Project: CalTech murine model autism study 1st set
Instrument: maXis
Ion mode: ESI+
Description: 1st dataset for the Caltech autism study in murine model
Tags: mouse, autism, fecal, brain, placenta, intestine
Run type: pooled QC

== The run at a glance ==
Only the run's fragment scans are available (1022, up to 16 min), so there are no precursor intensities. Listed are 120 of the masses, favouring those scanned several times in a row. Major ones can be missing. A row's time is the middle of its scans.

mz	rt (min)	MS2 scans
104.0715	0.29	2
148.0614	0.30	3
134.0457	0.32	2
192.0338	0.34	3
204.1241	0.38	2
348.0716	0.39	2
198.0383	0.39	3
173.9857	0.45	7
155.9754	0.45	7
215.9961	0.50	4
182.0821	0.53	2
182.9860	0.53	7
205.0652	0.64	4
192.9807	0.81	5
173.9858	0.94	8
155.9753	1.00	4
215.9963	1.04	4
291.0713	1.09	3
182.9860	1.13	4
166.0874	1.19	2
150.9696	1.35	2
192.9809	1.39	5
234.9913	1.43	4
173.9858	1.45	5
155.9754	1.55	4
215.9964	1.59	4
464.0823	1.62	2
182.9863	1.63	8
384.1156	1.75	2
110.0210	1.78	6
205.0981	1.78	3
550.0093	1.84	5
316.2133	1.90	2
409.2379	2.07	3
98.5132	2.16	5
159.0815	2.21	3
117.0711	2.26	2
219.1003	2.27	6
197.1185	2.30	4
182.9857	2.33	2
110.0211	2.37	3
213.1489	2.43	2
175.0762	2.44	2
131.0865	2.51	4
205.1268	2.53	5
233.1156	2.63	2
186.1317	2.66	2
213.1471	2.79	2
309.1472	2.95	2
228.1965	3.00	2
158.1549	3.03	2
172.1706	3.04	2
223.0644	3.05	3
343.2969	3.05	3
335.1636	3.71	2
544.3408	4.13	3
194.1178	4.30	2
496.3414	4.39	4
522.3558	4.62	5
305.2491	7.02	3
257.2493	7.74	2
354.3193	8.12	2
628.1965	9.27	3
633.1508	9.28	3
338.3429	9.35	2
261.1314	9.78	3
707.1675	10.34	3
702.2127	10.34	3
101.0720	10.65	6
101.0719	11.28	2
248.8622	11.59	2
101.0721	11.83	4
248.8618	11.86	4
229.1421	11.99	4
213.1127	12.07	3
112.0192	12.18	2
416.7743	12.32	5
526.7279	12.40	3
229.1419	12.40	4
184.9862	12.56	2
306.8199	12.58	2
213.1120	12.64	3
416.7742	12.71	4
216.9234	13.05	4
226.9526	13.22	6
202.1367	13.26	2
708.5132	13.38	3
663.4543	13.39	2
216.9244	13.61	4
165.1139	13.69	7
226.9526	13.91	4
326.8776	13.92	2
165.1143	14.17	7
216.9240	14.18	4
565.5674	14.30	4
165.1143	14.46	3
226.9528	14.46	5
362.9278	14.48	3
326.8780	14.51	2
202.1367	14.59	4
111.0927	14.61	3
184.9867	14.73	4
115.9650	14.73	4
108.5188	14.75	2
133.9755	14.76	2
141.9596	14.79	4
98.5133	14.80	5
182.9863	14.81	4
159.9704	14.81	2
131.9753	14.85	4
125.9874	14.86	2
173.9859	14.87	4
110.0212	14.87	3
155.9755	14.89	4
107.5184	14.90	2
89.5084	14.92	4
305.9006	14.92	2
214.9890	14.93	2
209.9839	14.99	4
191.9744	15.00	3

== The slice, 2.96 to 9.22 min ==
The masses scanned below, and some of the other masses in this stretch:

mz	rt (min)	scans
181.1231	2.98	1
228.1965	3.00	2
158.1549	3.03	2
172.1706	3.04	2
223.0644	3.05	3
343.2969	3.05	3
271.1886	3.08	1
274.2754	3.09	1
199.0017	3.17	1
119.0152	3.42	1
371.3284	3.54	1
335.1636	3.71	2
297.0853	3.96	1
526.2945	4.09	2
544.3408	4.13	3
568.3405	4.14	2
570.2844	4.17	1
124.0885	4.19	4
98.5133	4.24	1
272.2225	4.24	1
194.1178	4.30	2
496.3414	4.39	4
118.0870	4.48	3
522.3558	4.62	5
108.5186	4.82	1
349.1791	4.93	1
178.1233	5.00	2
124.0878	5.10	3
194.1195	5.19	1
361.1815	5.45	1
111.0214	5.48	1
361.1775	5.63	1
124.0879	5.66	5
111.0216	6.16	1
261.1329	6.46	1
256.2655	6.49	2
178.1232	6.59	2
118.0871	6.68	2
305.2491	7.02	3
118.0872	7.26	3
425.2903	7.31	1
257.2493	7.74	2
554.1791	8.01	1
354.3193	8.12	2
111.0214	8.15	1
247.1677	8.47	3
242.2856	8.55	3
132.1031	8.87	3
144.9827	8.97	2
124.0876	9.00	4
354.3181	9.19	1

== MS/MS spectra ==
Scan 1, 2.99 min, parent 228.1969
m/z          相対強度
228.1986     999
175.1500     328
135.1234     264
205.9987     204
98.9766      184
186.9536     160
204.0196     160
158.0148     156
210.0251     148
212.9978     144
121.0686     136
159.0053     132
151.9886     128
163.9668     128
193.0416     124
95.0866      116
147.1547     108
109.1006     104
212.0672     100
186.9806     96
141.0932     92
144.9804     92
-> No confident formula. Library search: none.

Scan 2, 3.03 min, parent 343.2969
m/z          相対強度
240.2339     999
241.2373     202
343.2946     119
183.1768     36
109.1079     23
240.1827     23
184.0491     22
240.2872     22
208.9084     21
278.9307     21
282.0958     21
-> Ion formula C19H39N2O3+; adduct and structure open. A better scan would help confirm this.

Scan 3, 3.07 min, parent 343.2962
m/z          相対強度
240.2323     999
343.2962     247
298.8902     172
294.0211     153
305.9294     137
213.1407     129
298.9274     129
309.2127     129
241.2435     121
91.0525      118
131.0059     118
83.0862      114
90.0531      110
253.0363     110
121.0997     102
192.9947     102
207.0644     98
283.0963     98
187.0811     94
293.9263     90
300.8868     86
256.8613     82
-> Best ion formula, uncertain: C19H39N2O3+.

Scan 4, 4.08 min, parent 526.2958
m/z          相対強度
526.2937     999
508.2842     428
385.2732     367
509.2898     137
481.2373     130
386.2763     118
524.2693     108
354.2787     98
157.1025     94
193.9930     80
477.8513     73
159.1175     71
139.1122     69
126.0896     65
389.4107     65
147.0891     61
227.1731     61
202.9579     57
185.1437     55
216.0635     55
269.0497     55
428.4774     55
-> Best ion formula, uncertain: C27H45NO7P+. A better scan would help confirm this.

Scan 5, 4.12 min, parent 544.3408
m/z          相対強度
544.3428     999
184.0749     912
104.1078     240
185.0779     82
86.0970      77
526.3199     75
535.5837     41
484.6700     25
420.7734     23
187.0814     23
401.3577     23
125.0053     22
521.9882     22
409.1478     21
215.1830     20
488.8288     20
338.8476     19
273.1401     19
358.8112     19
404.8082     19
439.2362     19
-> No confident formula. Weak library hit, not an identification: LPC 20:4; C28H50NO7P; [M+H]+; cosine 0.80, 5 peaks.

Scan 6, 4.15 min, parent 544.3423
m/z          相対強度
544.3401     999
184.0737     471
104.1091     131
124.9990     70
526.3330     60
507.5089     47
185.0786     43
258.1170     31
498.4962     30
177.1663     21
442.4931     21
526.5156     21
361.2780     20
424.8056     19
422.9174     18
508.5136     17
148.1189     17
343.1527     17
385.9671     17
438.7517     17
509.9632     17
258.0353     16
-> Best ion formula, uncertain: C28H51NO7P+.
Assigned peaks: 124.9990: C2H6O4P+; 544.3401: precursor

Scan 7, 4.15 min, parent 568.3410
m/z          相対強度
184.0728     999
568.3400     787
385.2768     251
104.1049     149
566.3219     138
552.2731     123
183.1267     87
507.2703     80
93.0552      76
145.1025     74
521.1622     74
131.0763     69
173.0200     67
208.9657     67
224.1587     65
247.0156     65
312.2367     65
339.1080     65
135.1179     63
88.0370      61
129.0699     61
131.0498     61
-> Probably LPC 22:6, C30H50NO7P, as [M+H]+.
Assigned peaks: 93.0552: C3H9O3+; 129.0699: C10H9+; 131.0498: C9H7O+; 173.0200: C3H10O6P+; 184.0728: C5H15NO4P+; 385.2768: C28H35N+•; 568.3400: precursor

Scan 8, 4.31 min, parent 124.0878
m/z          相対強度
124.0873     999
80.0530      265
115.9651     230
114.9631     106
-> Best ion formula, uncertain: C6H10N3+. A better scan would help confirm this.

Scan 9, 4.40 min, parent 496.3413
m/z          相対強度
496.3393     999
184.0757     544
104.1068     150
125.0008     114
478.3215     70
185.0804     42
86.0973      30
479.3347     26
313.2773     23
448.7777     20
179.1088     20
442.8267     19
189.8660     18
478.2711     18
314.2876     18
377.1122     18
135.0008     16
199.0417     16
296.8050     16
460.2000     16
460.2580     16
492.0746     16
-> Ion formula C24H51NO7P+; adduct and structure open. A better scan would help confirm this.
Assigned peaks: 104.1068: C5H14NO+; 184.0757: C12H10NO+; 496.3393: precursor

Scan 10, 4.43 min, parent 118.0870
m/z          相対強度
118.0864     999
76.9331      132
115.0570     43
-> Best ion formula, uncertain: C5H12NO2+. A better scan would help confirm this.

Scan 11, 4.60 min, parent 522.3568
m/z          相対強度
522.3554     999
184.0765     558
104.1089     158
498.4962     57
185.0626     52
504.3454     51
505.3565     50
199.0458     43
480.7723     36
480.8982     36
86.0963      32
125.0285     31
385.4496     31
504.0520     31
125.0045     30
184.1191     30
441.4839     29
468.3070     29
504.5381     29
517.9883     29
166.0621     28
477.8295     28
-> Ion formula C26H53NO7P+; adduct and structure open.

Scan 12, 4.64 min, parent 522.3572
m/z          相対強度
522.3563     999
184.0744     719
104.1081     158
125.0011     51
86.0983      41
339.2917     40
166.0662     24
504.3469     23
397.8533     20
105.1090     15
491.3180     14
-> Ion formula C26H53NO7P+; adduct and structure open. Likely class: Glycerophospholipids. A better scan would help confirm this.

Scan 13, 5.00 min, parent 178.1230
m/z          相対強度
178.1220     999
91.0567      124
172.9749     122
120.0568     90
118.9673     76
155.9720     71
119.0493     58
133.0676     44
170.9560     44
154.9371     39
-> Best ion formula, uncertain: C11H16NO+.

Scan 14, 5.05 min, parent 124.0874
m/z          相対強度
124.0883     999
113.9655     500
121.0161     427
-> Best ion formula, uncertain: C6H10N3+. A better scan would help confirm this.

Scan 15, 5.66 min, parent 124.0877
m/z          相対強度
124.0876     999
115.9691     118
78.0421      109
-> Best ion formula, uncertain: C6H10N3+. A better scan would help confirm this.

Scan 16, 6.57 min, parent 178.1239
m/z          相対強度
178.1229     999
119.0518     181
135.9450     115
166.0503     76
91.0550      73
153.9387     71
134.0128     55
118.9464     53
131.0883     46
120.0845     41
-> Best ion formula, uncertain: C11H16NO+. A better scan would help confirm this.

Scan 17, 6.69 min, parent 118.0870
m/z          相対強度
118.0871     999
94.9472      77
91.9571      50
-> Best ion formula, uncertain: C5H12NO2+. A better scan would help confirm this.

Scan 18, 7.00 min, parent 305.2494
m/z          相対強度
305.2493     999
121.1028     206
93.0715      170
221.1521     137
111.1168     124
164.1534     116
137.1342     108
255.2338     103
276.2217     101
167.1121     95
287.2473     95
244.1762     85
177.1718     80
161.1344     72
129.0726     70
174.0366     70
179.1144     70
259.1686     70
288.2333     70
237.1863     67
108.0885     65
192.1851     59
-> Neutral losses: C5H8 to 237.1863. No confident formula. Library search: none.

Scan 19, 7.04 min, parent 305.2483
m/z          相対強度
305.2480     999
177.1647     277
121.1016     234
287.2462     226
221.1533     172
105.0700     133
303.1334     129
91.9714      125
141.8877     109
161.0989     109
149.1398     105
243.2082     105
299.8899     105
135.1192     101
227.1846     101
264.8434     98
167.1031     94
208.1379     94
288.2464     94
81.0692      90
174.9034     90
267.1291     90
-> Best ion formula, uncertain: C20H33O2+.

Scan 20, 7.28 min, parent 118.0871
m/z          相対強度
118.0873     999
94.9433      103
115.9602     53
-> Ion formula C5H12NO2+; adduct and structure open.

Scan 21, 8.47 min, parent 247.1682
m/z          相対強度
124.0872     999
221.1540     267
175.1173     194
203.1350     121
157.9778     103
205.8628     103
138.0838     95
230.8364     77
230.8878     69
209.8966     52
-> Best ion formula, uncertain: C12H19N6+. A better scan would help confirm this.
Assigned peaks: 124.0872: C6H10N3+

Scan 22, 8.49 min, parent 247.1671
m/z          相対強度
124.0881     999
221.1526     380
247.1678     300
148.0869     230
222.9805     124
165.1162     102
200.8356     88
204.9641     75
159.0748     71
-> Best ion formula, uncertain: C12H19N6+. A better scan would help confirm this.

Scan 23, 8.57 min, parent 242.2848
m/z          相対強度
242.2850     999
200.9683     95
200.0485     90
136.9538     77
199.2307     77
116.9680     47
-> Best ion formula, uncertain: C16H36N+.

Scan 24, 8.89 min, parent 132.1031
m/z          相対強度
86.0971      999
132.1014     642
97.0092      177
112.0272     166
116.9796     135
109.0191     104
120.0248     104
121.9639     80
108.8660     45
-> Neutral losses: CH2O2 to 86.0971. No confident formula. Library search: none.

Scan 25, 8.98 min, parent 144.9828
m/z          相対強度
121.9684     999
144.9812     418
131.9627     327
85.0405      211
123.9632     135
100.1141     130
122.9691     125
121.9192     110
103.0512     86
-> Reads as inorganic or metal-containing ion. A better scan would help confirm this.

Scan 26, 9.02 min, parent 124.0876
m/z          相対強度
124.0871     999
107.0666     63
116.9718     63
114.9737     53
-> Best ion formula, uncertain: C6H10N3+. A better scan would help confirm this.

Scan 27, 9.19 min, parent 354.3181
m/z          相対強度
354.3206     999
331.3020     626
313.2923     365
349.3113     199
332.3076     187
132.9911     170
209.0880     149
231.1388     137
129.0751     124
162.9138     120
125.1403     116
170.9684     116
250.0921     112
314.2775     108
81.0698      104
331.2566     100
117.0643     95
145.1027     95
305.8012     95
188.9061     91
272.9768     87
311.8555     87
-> No confident formula. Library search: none.

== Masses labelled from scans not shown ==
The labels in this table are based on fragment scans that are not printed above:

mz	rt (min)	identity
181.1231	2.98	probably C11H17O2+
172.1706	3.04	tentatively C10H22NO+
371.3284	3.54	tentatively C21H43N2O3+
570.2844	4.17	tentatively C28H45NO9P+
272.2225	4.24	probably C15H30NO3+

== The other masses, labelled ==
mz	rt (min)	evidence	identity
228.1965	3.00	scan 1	unknown
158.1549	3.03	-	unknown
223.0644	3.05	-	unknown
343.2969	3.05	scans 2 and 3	probably C19H39N2O3+
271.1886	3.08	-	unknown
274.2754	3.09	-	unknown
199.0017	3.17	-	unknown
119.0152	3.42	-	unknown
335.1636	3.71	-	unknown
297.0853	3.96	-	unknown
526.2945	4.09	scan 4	tentatively C27H45NO7P+
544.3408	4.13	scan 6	tentatively C28H51NO7P+
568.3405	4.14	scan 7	likely LPC 22:6, C30H50NO7P [M+H]+
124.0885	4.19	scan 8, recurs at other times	tentatively C6H10N3+ (perhaps background, or a peak's tail)
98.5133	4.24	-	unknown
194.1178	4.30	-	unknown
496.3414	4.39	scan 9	probably C24H51NO7P+
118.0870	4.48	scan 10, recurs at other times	tentatively C5H12NO2+ (perhaps background, or a peak's tail)
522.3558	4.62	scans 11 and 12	probably C26H53NO7P+
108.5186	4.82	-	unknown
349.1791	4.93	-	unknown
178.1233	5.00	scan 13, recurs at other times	tentatively C11H16NO+ (perhaps background, or a peak's tail)
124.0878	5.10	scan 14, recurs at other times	tentatively C6H10N3+ (perhaps background, or a peak's tail)
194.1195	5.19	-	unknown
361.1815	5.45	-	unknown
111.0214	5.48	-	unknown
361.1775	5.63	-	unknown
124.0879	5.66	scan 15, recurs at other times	tentatively C6H10N3+ (perhaps background, or a peak's tail)
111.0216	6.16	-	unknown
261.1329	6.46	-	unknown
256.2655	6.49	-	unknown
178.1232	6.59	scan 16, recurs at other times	tentatively C11H16NO+ (perhaps background, or a peak's tail)
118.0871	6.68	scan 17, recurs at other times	tentatively C5H12NO2+ (perhaps background, or a peak's tail)
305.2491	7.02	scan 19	tentatively C20H33O2+
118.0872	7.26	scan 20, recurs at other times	probably C5H12NO2+ (perhaps background, or a peak's tail)
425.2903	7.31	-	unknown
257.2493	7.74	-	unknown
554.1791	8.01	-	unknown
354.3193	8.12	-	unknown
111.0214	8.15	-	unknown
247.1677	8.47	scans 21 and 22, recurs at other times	tentatively C12H19N6+ (perhaps background, or a peak's tail)
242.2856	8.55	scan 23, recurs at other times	tentatively C16H36N+ (perhaps background, or a peak's tail)
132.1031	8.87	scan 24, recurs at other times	unknown (perhaps background, or a peak's tail)
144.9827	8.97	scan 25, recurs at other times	probably an inorganic or metal-containing ion (perhaps background, or a peak's tail)
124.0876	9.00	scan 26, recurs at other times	tentatively C6H10N3+ (perhaps background, or a peak's tail)
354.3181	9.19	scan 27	unknown